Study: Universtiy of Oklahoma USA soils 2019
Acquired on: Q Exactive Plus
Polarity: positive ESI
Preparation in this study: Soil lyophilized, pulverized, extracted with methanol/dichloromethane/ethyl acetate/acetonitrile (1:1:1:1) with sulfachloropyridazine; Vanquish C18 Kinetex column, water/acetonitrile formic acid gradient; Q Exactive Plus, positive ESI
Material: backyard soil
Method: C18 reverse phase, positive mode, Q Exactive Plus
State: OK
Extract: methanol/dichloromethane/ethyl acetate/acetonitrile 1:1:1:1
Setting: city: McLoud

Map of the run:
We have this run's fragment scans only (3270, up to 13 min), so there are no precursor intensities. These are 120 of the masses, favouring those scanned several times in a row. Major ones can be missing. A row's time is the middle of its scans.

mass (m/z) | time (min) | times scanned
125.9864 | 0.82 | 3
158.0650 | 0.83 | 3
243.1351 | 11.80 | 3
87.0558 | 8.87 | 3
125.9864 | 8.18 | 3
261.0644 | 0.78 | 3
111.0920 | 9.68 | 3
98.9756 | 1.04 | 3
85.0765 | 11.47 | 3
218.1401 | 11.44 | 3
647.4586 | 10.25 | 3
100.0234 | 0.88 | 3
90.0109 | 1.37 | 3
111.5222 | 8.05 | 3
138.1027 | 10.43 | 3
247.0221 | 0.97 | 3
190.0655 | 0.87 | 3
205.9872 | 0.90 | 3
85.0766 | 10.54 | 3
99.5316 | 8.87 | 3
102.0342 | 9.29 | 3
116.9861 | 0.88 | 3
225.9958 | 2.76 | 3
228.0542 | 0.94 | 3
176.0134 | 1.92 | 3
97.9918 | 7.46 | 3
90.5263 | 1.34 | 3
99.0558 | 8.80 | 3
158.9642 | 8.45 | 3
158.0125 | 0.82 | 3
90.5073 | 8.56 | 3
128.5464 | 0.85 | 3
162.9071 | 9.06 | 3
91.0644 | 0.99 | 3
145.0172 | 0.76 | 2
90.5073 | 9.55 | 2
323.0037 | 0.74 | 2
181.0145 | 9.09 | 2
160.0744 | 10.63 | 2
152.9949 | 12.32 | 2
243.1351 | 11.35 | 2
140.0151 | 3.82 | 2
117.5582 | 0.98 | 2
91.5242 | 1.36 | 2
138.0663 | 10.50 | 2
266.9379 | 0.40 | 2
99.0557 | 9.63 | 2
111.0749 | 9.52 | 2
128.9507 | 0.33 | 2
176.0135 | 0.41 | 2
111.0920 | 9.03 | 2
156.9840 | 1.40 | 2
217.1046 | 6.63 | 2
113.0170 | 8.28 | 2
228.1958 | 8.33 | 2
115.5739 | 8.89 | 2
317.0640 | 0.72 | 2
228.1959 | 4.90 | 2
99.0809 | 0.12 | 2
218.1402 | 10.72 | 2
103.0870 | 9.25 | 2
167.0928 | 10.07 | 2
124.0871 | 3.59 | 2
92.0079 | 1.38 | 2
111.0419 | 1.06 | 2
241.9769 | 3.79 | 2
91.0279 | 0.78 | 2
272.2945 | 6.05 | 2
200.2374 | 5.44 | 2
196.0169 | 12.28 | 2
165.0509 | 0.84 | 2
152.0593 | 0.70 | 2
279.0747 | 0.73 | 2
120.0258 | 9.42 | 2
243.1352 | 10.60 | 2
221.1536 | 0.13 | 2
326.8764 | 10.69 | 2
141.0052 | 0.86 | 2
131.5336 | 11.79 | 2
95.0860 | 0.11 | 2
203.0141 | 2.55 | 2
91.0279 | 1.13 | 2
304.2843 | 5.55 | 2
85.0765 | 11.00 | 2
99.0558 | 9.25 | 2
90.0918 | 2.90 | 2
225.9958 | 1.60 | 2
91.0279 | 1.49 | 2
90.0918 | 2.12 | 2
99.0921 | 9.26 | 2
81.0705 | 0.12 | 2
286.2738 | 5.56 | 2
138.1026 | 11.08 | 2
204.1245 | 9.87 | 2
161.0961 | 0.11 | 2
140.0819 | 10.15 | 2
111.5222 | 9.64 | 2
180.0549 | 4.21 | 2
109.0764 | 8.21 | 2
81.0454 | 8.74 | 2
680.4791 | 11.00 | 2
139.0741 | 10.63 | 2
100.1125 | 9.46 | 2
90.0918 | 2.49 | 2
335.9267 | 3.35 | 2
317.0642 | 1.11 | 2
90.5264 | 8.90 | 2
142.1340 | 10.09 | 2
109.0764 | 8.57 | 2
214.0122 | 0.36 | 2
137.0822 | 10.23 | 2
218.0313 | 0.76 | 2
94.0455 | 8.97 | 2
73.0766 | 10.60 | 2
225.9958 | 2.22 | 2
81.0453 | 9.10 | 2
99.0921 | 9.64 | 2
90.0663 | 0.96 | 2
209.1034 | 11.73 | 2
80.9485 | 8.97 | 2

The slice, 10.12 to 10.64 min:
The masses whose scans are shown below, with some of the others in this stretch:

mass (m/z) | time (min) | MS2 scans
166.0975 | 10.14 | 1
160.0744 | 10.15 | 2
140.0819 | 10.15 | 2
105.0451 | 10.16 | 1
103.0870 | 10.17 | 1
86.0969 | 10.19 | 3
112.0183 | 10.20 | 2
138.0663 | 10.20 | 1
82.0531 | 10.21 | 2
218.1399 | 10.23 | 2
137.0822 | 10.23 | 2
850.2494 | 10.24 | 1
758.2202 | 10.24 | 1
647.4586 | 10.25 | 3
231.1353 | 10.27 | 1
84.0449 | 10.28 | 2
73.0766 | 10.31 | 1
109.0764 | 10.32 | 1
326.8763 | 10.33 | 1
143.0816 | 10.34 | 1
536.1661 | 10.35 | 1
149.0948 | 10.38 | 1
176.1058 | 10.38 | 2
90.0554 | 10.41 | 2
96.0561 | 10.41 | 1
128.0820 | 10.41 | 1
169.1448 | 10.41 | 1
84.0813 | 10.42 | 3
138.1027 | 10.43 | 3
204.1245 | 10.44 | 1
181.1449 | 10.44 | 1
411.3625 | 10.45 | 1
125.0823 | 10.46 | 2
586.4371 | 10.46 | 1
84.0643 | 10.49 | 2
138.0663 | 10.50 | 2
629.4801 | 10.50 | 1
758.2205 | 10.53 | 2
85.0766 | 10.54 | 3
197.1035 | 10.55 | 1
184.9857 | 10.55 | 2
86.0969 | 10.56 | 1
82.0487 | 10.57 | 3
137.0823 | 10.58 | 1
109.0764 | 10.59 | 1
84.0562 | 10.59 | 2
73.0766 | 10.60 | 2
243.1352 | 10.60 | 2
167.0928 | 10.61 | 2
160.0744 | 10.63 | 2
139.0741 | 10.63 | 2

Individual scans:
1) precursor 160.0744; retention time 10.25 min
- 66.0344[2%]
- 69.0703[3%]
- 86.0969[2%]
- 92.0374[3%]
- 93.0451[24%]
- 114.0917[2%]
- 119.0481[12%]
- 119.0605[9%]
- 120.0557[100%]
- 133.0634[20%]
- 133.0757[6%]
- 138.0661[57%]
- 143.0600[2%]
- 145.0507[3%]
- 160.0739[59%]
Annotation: Neutral losses: HCN to 133.0634. Fragments with one fitting formula: 120.0557 C6H6N3+, 119.0605 C7H7N2+, 93.0451 C5H5N2+. No confident formula. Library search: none.

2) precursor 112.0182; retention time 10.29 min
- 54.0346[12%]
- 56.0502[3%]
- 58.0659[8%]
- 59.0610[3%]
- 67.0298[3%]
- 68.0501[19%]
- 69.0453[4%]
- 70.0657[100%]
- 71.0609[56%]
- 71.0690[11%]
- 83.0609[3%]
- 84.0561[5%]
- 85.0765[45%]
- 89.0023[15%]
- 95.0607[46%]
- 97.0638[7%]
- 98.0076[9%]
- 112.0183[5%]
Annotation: No confident formula. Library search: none.

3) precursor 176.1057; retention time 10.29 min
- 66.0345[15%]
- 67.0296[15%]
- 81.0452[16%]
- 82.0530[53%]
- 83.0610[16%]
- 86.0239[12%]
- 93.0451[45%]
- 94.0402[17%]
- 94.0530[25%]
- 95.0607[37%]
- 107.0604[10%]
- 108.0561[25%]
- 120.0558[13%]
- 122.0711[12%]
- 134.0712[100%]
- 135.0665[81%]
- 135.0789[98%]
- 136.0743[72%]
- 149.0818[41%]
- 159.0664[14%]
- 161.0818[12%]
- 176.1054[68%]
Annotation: Fragments with one fitting formula: 134.0712 C7H8N3+, 122.0711 C6H8N3+, 107.0604 C6H7N2+, 66.0345 C4H4N+. No confident formula. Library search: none.

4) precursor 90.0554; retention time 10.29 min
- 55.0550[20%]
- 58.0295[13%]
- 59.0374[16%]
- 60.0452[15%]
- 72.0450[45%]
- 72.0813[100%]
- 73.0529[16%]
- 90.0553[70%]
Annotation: Tentative composition C3H8NO2+.

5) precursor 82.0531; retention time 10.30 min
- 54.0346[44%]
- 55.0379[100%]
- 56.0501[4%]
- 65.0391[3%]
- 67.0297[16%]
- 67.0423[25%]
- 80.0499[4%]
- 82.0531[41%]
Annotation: Fragments with one fitting formula: 67.0297 C3H3N2+, 54.0346 C3H4N+. No confident formula. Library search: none.

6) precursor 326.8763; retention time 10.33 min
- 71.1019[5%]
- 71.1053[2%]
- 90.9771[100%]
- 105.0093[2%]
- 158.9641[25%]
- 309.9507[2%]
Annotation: Reads as salt cluster ion (C2H4O4Cl2F3Na3K+). Confidence 0.94.

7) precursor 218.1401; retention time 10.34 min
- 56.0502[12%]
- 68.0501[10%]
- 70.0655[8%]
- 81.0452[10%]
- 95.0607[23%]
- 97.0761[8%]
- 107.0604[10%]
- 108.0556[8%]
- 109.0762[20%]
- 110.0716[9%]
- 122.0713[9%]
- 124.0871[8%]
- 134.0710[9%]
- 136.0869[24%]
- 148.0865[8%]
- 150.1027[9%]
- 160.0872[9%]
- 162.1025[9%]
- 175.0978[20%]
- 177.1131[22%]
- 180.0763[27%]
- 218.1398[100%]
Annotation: The ion is C11H16N5+. Confidence 0.95.
Assigned peaks:
218.1398 C11H16N5+ precursor
175.0978 C9H11N4+ (C2H5N lost)
162.1025 C9H12N3+ (C2H4N2 lost)
160.0872 C9H10N3+ (C2H6N2 lost)
150.1027 C8H12N3+ (C3H4N2 lost)
148.0865 C8H10N3+ (C3H6N2 lost)
136.0869 C7H10N3+ (C4H6N2 lost)
134.0710 C7H8N3+ (C4H8N2 lost)
124.0871 C6H10N3+ (C5H6N2 lost)
122.0713 C6H8N3+ (C5H8N2 lost)
110.0716 C5H8N3+
109.0762 C6H9N2+
108.0556 C5H6N3+
107.0604 C6H7N2+
97.0761 C5H9N2+
95.0607 C5H7N2+
81.0452 C4H5N2+
70.0655 C4H8N+
68.0501 C4H6N+
56.0502 C3H6N+

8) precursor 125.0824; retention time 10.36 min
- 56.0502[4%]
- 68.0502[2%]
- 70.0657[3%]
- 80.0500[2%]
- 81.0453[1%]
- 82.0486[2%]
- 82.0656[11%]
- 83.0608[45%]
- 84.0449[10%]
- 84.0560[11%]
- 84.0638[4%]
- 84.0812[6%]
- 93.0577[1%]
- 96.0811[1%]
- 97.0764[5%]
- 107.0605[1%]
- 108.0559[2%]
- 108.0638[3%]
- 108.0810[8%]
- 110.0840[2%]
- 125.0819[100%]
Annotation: Ranked ion formulas (unconfirmed): C5H9N4+ 0.71. If right, neutral C5H8N4, [M+H]+. Under C5H9N4+: fragment formulas: 84.0560 C3H6N3+, 83.0608 C4H7N2+, 70.0657 C4H8N+, 68.0502 C4H6N+, 56.0502 C3H6N+. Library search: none.

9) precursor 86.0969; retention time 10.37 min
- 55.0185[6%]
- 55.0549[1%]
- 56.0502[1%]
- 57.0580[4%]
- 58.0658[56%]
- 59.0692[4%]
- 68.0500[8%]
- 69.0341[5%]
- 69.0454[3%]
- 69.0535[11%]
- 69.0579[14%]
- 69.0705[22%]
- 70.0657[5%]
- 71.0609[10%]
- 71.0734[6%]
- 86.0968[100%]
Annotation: Ion C5H12N+, likely [M+H]+ of C5H11N; structure open. Confidence 0.78.
Assigned peaks:
86.0968 C5H12N+ precursor
70.0657 C4H8N+ (CH4 lost)
69.0705 C5H9+ (NH3 lost)
58.0658 C3H8N+ (C2H4 lost)

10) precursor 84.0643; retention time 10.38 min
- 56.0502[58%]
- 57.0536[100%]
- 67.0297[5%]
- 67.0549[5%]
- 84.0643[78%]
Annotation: Neutral losses: HCN to 57.0536. No confident formula. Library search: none.

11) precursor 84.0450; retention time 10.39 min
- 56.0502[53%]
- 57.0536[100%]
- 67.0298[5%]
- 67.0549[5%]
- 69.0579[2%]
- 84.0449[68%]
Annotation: Tentative composition C4H6NO+. This spectrum alone may not be enough to confirm it.

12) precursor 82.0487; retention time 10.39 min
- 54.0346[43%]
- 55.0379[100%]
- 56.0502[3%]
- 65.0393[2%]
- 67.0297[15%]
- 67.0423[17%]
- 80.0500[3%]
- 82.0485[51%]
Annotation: Neutral losses: HCN to 55.0379. No confident formula. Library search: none.

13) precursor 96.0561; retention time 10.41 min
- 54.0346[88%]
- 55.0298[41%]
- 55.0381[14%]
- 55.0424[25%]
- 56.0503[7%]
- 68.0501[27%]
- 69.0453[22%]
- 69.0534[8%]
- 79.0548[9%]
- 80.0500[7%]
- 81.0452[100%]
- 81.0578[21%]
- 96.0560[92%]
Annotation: Tentative composition C4H6N3+. Confidence 0.70.
Assigned peaks:
96.0560 C4H6N3+ precursor
69.0453 C3H5N2+ (HCN lost)
56.0503 C3H6N+ (CN2 lost)
55.0298 C2H3N2+ (C2H3N lost)
54.0346 C3H4N+ (CH2N2 lost)
Structure candidates for C4H5N3 [M+H]+, most likely first:
2-aminopyrimidine, Nc1ncccn1: 14%
something else: 86%

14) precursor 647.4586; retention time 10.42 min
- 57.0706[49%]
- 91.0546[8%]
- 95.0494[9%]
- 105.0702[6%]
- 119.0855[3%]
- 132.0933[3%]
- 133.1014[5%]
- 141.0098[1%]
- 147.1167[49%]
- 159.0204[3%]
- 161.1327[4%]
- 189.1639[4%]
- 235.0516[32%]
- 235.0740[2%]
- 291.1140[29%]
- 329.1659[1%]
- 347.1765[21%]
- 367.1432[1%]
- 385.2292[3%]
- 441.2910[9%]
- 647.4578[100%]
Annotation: [M+H]+ of C42H63O3P; best candidate, uncertain: Irgafos 168, CC(C)(C)c1ccc(OP(Oc2ccc(C(C)(C)C)cc2C(C)(C)C)Oc2ccc(C(C)(C)C)cc2C(C)(C)C)c(C(C)(C)C)c1. Confidence 0.51.
Assigned peaks:
647.4578 C42H64O3P+ precursor
347.1765 C20H28O3P+
291.1140 C16H20O3P+
235.0516 C12H12O3P+
189.1639 C14H21+
161.1327 C12H17+
159.0204 C6H8O3P+
147.1167 C11H15+
133.1014 C10H13+
119.0855 C9H11+
105.0702 C8H9+
91.0546 C7H7+
57.0706 C4H9+
Structure candidates for C42H63O3P [M+H]+, most likely first:
Irgafos 168, CC(C)(C)c1ccc(OP(Oc2ccc(C(C)(C)C)cc2C(C)(C)C)Oc2ccc(C(C)(C)C)cc2C(C)(C)C)c(C(C)(C)C)c1: 51%
tris(3,5-ditert-butylphenyl) phosphite, CC(C)(C)c1cc(OP(Oc2cc(C(C)(C)C)cc(C(C)(C)C)c2)Oc2cc(C(C)(C)C)cc(C(C)(C)C)c2)cc(C(C)(C)C)c1: 7%
something else: 42%

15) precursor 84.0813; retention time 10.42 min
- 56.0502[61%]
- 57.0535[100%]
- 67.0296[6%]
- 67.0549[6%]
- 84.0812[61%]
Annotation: Ion C5H10N+, likely [M+H]+ of C5H9N; structure open.

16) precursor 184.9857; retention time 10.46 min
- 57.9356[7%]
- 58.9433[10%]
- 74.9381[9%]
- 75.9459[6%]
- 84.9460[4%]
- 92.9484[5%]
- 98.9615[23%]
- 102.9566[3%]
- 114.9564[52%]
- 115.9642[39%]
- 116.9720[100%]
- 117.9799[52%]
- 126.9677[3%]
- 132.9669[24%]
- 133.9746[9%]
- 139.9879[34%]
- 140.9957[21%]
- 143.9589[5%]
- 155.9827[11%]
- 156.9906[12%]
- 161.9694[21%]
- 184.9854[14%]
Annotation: Reads as inorganic or metal-containing ion. Confidence 0.80.

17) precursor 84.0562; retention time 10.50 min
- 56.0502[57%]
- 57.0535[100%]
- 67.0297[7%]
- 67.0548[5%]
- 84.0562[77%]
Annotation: Fragments with one fitting formula: 67.0297 C3H3N2+, 56.0502 C3H6N+. No confident formula. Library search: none.

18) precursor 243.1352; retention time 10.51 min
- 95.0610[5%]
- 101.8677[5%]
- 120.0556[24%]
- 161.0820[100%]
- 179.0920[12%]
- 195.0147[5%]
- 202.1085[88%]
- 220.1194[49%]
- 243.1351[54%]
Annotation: Fragments with one fitting formula: 120.0556 C6H6N3+, 95.0610 C5H7N2+. No confident formula. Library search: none.

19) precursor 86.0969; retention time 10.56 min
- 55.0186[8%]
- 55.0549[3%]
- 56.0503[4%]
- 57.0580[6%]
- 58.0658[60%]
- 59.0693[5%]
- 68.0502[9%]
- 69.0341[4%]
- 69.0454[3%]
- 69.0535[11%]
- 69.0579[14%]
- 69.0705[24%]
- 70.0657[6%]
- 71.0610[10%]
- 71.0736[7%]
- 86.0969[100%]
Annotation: Ion C5H12N+, likely [M+H]+ of C5H11N; structure open. Confidence 0.78.
Assigned peaks:
86.0969 C5H12N+ precursor
70.0657 C4H8N+ (CH4 lost)
69.0705 C5H9+ (NH3 lost)
58.0658 C3H8N+ (C2H4 lost)
56.0503 C3H6N+ (C2H6 lost)
55.0549 C4H7+ (CH5N lost)
Structure candidates for C5H11N [M+H]+, most likely first:
pentan-3-imine, CCC(=N)CC: 6%
pentan-2-imine, CCCC(C)=N: 4%
something else: 90%

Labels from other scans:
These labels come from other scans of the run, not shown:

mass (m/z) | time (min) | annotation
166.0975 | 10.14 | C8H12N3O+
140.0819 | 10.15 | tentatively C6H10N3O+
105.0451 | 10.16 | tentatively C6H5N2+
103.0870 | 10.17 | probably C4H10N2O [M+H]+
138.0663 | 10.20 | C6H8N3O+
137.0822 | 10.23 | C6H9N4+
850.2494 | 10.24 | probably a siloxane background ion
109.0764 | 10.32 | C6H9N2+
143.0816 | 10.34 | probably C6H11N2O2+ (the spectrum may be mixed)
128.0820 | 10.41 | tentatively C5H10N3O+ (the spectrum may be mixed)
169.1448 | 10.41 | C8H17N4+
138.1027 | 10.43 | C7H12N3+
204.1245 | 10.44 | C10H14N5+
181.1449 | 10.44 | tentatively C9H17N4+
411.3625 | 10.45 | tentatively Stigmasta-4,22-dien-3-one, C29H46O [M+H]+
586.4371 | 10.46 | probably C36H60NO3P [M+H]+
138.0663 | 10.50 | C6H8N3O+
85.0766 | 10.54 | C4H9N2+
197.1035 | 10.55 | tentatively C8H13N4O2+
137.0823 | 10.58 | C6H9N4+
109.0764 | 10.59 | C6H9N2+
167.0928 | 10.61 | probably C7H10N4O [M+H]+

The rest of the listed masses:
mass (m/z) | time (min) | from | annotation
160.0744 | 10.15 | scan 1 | no label
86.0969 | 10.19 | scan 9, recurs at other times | probably C5H11N [M+H]+ (perhaps background, or a peak's tail)
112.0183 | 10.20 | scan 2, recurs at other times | no label (perhaps background, or a peak's tail)
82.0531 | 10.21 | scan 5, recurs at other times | no label (perhaps background, or a peak's tail)
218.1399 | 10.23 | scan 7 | C11H16N5+
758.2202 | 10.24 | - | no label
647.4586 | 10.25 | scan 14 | tentatively Irgafos 168, C42H63O3P [M+H]+, usually a lab contaminant
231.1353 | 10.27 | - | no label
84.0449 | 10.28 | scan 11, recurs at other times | tentatively C4H6NO+ (perhaps background, or a peak's tail)
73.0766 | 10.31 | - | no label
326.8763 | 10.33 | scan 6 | probably a salt cluster ion
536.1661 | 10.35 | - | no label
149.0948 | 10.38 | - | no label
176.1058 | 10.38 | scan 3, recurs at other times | no label (perhaps background, or a peak's tail)
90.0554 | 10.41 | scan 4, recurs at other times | tentatively C3H8NO2+ (perhaps background, or a peak's tail)
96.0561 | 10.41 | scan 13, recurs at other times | tentatively C4H6N3+ (perhaps background, or a peak's tail)
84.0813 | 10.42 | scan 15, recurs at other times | probably C5H9N [M+H]+ (perhaps background, or a peak's tail)
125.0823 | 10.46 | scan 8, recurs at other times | no label (perhaps background, or a peak's tail)
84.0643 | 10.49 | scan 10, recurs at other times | no label (perhaps background, or a peak's tail)
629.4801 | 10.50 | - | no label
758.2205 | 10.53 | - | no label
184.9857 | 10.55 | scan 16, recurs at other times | probably an inorganic or metal-containing ion (perhaps background, or a peak's tail)
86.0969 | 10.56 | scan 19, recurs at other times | probably C5H11N [M+H]+ (perhaps background, or a peak's tail)
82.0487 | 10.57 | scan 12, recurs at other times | no label (perhaps background, or a peak's tail)
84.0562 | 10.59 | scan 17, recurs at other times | no label (perhaps background, or a peak's tail)
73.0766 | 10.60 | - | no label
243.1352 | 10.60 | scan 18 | no label
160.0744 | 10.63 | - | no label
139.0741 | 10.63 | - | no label